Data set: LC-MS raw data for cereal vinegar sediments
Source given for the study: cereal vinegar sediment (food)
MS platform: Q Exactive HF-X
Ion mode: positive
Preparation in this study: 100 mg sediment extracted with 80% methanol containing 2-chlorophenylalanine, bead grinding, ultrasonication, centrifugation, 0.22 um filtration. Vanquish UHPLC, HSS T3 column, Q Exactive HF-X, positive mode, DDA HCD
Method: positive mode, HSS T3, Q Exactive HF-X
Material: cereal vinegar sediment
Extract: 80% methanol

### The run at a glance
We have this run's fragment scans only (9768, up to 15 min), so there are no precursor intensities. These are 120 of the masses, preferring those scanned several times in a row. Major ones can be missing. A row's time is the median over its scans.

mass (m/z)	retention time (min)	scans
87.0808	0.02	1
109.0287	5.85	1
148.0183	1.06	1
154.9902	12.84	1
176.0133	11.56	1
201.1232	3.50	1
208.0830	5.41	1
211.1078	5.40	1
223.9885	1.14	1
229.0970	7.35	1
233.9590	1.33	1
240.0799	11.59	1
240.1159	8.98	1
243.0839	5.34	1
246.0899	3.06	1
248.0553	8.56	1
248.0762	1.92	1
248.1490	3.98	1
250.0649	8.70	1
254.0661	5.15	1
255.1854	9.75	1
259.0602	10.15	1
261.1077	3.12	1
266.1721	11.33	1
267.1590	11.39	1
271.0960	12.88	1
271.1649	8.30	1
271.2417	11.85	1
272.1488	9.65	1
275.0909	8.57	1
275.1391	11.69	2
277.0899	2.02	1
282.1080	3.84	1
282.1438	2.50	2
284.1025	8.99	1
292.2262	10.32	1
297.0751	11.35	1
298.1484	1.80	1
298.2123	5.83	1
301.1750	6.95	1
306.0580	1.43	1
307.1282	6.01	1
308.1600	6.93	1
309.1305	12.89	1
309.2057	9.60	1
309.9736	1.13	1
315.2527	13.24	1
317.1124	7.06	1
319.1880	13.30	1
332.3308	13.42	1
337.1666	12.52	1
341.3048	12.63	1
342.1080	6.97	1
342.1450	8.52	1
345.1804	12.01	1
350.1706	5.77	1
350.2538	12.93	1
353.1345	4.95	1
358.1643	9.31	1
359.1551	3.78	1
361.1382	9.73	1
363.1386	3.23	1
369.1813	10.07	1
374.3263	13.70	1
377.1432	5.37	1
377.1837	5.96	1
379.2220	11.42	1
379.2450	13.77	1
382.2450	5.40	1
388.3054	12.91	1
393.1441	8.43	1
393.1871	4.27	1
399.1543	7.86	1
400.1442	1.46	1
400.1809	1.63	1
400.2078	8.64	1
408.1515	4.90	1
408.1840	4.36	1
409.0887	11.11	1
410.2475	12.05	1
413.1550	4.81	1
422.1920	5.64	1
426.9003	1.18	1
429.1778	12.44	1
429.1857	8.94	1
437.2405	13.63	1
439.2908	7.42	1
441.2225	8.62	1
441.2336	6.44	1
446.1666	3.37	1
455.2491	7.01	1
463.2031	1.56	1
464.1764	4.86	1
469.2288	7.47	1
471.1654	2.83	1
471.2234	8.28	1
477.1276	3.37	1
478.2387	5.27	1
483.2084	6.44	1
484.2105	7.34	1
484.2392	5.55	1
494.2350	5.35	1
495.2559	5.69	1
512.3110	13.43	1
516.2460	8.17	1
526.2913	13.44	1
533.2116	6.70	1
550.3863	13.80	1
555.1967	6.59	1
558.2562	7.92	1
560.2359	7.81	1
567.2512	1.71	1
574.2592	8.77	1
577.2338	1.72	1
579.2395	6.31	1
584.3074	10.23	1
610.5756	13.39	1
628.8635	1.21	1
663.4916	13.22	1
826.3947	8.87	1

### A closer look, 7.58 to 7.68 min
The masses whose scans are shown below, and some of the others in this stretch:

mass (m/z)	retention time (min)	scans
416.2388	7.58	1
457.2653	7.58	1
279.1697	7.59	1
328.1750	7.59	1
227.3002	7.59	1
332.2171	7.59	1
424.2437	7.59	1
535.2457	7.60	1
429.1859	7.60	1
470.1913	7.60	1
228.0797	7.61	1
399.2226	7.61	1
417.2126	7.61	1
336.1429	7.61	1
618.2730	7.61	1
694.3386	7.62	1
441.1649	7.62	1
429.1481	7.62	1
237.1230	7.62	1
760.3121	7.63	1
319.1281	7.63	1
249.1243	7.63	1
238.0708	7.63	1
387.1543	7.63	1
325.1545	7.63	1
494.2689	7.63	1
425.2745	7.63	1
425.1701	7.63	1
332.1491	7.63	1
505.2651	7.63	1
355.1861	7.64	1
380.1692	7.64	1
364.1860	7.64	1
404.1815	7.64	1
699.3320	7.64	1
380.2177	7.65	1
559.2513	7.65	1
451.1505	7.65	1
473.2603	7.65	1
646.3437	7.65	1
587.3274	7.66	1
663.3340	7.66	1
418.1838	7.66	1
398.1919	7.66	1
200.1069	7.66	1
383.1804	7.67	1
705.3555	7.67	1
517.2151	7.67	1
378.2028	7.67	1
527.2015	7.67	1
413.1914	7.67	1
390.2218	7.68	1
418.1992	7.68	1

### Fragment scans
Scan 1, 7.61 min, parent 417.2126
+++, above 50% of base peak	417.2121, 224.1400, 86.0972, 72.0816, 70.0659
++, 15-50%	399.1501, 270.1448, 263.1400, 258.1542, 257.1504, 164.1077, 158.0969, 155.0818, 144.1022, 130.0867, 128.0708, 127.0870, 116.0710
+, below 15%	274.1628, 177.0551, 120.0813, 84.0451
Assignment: Small ions: 155.0818 C7H11N2O2+, 127.0870 C6H11N2O+, 86.0972 C5H12N+, 72.0816 C4H10N+, 70.0659 C4H8N+. Commonly read as 86.0972 (leucine or isoleucine immonium), 70.0659 (proline immonium), though other structures fit. Candidate ion formulas, none certain: C21H29N4O5+, score 0.44. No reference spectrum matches.

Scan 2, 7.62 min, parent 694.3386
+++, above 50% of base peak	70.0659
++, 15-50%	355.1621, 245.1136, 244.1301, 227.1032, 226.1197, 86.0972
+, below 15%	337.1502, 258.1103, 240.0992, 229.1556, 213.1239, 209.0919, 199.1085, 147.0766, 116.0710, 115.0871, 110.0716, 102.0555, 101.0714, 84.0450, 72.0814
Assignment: Small ions: 147.0766 C5H11N2O3+, 116.0710 C5H10NO2+, 115.0871 C5H11N2O+, 86.0972 C5H12N+, 70.0659 C4H8N+. Commonly read as 86.0972 (leucine or isoleucine immonium), 70.0659 (proline immonium), though other structures fit. Candidate ion formulas, none certain: C30H52N3O15+, score 0.10. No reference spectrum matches.

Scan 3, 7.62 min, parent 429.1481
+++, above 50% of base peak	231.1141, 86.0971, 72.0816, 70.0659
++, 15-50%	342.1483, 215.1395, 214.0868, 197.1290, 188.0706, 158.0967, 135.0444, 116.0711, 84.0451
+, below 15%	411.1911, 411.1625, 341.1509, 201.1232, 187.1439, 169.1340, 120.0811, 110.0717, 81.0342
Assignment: Small ions: 158.0967 C11H12N+, 116.0711 C5H10NO2+, 86.0971 C5H12N+, 72.0816 C4H10N+, 70.0659 C4H8N+. Commonly read as 86.0971 (leucine or isoleucine immonium), 70.0659 (proline immonium), though other structures fit. No formula scored well. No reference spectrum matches.

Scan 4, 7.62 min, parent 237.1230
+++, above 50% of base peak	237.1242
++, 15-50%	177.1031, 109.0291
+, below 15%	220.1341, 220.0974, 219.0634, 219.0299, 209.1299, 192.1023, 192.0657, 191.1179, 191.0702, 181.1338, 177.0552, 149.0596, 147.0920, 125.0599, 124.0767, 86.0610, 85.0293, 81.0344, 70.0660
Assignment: Composition C12H17N2O3+; not identified further. Estimated probability 0.93.

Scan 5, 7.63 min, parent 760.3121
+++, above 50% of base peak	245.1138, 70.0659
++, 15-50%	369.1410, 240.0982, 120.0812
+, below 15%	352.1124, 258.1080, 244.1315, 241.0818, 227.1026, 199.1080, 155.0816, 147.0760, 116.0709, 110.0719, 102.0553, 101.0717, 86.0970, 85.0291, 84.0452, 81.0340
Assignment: Small ions: 120.0812 C8H10N+, 101.0717 C4H9N2O+, 86.0970 C5H12N+, 84.0452 C4H6NO+, 70.0659 C4H8N+. Commonly read as 120.0812 (phenylalanine immonium), 70.0659 (proline immonium), though other structures fit. No formula scored well. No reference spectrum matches.

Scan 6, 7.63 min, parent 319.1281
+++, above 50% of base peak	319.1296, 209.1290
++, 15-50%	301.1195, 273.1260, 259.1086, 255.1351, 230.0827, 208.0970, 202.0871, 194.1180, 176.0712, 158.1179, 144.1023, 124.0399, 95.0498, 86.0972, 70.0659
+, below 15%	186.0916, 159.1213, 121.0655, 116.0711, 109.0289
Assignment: Losses from the precursor: H2O to 301.1195, C2H4O2 to 259.1086. Ion formula probably C16H19N2O5+. This scan alone may not settle the call. Estimated probability 0.67.

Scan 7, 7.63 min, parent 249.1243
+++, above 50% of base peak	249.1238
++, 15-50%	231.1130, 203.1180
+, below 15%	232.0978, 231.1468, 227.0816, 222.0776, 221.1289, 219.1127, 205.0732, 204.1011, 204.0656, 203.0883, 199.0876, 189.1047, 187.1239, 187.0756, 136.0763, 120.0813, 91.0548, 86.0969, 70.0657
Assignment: Losses from the precursor: NH3 to 232.0978, C2H4O2 to 189.1047, C5H7NO3 to 120.0813. Ion formula probably C13H17N2O3+. The call may need more than this one scan. Estimated probability 0.72.

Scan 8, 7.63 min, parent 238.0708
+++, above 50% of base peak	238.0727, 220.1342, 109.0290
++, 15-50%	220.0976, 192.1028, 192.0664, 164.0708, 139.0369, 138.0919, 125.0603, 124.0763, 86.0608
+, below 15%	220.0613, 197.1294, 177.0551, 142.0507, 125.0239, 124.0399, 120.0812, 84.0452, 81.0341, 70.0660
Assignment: Losses from the precursor: H2O to 220.0613, CH2O2 to 192.0664, C2H2O3 to 164.0708, C5H7NO3 to 109.0290. Assigned product ions: 192.0664 C10H10NO3+, 124.0763 C7H10NO+, 109.0290 C6H5O2+, 86.0608 C4H8NO+. C11H12NO5+; most likely C11H11NO5 as [M+H]+. No structure assigned. Estimated probability 0.82.

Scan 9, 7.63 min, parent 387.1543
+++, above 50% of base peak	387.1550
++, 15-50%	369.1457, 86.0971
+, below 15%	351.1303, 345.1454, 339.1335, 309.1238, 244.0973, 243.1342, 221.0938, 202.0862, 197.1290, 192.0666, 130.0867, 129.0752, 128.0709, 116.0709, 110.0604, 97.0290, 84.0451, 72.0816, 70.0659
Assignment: Losses from the precursor: H2O to 369.1457, C2H2O to 345.1454. Small ions: 130.0867 C6H12NO2+, 128.0709 C6H10NO2+, 97.0290 C5H5O2+, 86.0971 C5H12N+, 70.0659 C4H8N+. Commonly read as 86.0971 (leucine or isoleucine immonium), 70.0659 (proline immonium), though other structures fit. Candidate ion formulas, none certain: C20H23N2O6+, score 0.82. The first would be C20H22N2O6 as [M+H]+. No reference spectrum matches.

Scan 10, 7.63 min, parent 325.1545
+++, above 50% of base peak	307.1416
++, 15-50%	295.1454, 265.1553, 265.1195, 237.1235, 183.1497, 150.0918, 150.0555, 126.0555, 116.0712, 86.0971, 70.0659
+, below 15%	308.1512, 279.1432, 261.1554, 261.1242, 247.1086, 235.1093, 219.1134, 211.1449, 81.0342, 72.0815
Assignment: Losses from the precursor: CH2O to 295.1454, C6H6 to 247.1086. Small ions: 150.0918 C9H12NO+, 126.0555 C6H8NO2+, 116.0712 C5H10NO2+, 86.0971 C5H12N+, 70.0659 C4H8N+. Commonly read as 86.0971 (leucine or isoleucine immonium), 70.0659 (proline immonium), though other structures fit. No formula scored well. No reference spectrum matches.

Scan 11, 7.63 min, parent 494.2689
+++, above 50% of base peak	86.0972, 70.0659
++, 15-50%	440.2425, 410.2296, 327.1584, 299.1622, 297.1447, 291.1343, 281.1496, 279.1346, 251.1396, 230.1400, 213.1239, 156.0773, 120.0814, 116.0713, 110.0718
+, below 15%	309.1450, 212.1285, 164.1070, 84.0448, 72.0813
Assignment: Ion formula probably C24H37N4O7+. The selected precursor is its M+1 isotope peak. Estimated probability 0.52.

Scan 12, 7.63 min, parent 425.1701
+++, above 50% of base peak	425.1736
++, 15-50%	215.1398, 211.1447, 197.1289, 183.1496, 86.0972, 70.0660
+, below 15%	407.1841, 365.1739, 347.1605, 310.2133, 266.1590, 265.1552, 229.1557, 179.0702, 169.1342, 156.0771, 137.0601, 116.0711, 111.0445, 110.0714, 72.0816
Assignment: Small ions: 169.1342 C9H17N2O+, 116.0711 C5H10NO2+, 86.0972 C5H12N+, 72.0816 C4H10N+, 70.0660 C4H8N+. Commonly read as 86.0972 (leucine or isoleucine immonium), 70.0660 (proline immonium), though other structures fit. Candidate ion formulas, none certain: C15H29N4O8S+, score 0.13. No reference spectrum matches.

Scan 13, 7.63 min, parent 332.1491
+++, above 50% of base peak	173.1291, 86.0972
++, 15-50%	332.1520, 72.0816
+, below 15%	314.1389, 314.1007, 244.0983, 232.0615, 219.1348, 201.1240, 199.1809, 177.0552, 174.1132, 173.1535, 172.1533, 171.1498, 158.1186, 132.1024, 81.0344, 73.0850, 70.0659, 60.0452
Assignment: Small ions: 174.1132 C8H16NO3+, 173.1291 C8H17N2O2+, 171.1498 C9H19N2O+, 86.0972 C5H12N+, 72.0816 C4H10N+. Commonly read as 86.0972 (leucine or isoleucine immonium), though other structures fit. No formula scored well. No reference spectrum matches.

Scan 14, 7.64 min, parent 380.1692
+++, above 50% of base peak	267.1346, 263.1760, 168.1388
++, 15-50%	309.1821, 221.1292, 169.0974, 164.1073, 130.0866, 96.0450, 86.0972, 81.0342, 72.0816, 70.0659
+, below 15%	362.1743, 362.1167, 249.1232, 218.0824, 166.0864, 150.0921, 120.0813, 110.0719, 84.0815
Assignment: Small ions: 168.1388 C10H18NO+, 96.0450 C5H6NO+, 86.0972 C5H12N+, 72.0816 C4H10N+, 70.0659 C4H8N+. Commonly read as 86.0972 (leucine or isoleucine immonium), 70.0659 (proline immonium), though other structures fit. No formula scored well. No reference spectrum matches.

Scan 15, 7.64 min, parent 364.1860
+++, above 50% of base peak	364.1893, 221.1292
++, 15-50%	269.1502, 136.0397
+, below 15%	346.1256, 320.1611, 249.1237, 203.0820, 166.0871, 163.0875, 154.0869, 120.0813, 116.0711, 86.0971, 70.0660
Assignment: Ion formula probably C18H26N3O5+. The call may need more than this one scan. Estimated probability 0.67.
Ranked candidates for C18H25N3O5 [M+H]+:
  45% Thr-Pro-Phe, CC(O)C(N)C(=O)N1CCCC1C(=O)NC(Cc1ccccc1)C(=O)O
  55% other

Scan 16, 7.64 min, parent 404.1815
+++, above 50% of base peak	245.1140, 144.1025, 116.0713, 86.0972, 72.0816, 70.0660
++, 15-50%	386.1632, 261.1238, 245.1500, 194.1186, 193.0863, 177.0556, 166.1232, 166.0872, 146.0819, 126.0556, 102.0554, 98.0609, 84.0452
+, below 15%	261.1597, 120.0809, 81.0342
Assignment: Ion formula probably C20H26N3O6+. Estimated probability 0.57.

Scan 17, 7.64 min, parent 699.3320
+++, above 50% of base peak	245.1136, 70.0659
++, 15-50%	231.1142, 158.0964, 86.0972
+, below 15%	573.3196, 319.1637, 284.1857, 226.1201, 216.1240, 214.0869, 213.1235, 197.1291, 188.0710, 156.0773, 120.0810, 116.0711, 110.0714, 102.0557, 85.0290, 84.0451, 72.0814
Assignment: Small ions: 116.0711 C5H10NO2+, 110.0714 C5H8N3+, 86.0972 C5H12N+, 85.0290 C4H5O2+, 70.0659 C4H8N+. Commonly read as 86.0972 (leucine or isoleucine immonium), 70.0659 (proline immonium), though other structures fit. No formula scored well. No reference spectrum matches.

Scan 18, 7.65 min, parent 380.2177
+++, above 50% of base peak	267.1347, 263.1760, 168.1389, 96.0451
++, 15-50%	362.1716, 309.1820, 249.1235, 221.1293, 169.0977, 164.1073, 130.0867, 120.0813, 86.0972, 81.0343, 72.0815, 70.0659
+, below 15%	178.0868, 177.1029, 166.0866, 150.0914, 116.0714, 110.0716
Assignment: Candidate ion formulas, none certain: C19H30N3O5+, score 0.71. The first would be C19H29N3O5 as [M+H]+. Under C19H30N3O5+: fragments: 267.1347 C13H19N2O4+, 263.1760 C15H23N2O2+, 221.1293 C12H17N2O2+, 168.1389 C10H18NO+, 96.0451 C5H6NO+, 70.0659 C4H8N+. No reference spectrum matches.

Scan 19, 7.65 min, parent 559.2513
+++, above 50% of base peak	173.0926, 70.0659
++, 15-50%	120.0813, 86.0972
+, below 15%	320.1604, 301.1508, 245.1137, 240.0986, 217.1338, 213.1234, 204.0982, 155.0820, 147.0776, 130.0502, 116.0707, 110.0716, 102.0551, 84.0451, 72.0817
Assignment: Small ions: 173.0926 C7H13N2O3+, 120.0813 C8H10N+, 86.0972 C5H12N+, 84.0451 C4H6NO+, 70.0659 C4H8N+. Commonly read as 120.0813 (phenylalanine immonium), 86.0972 (leucine or isoleucine immonium), 70.0659 (proline immonium), though other structures fit. No formula scored well. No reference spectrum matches.

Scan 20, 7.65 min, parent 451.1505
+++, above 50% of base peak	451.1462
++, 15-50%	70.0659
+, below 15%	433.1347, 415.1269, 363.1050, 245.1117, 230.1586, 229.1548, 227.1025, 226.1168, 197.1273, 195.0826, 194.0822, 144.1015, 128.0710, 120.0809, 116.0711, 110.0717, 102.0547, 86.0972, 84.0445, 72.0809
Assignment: Small ions: 128.0710 C6H10NO2+, 120.0809 C8H10N+, 116.0711 C5H10NO2+, 86.0972 C5H12N+, 70.0659 C4H8N+. Commonly read as 86.0972 (leucine or isoleucine immonium), 70.0659 (proline immonium), though other structures fit. No formula scored well. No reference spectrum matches.

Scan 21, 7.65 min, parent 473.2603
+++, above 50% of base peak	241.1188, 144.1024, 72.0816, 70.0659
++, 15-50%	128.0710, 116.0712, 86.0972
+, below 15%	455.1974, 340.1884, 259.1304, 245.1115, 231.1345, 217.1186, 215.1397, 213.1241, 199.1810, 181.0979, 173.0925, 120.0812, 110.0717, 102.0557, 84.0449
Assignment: Fragments: 241.1188 C11H17N2O4+, 144.1024 C7H14NO2+, 70.0659 C4H8N+. C21H37N4O8+; most likely C21H36N4O8 as [M+H]+. No structure assigned. Estimated probability 0.84.

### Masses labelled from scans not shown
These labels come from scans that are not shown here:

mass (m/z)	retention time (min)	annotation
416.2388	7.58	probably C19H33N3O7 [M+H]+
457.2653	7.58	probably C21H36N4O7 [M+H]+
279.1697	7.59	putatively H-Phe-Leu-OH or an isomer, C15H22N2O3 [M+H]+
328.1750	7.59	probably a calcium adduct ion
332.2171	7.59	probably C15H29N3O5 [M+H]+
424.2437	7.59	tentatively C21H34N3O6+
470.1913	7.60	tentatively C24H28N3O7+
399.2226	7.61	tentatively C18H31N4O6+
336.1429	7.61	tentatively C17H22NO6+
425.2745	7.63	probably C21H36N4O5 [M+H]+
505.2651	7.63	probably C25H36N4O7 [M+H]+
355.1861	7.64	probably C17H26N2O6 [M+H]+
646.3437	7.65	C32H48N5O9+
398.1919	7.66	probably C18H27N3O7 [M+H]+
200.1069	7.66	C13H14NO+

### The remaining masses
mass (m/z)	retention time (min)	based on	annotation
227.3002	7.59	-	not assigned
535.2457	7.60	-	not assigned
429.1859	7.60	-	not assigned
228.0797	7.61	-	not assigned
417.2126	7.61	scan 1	not assigned
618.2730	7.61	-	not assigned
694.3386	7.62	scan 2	not assigned
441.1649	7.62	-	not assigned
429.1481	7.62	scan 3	not assigned
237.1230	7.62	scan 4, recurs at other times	C12H17N2O3+ (perhaps background, or a peak's tail)
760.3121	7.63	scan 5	not assigned
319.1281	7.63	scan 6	tentatively C16H19N2O5+
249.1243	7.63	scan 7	tentatively C13H17N2O3+
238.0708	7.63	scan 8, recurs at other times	probably C11H11NO5 [M+H]+ (perhaps background, or a peak's tail)
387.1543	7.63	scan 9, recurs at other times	not assigned (perhaps background, or a peak's tail)
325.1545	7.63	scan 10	not assigned
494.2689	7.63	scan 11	perhaps an isotope peak of C24H37N4O7+
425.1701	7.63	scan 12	not assigned
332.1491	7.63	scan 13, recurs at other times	not assigned (perhaps background, or a peak's tail)
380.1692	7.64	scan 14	not assigned
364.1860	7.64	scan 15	tentatively C18H26N3O5+
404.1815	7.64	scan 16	tentatively C20H26N3O6+
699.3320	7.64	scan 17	not assigned
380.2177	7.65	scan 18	not assigned
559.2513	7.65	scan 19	not assigned
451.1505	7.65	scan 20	not assigned
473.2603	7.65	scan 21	probably C21H36N4O8 [M+H]+
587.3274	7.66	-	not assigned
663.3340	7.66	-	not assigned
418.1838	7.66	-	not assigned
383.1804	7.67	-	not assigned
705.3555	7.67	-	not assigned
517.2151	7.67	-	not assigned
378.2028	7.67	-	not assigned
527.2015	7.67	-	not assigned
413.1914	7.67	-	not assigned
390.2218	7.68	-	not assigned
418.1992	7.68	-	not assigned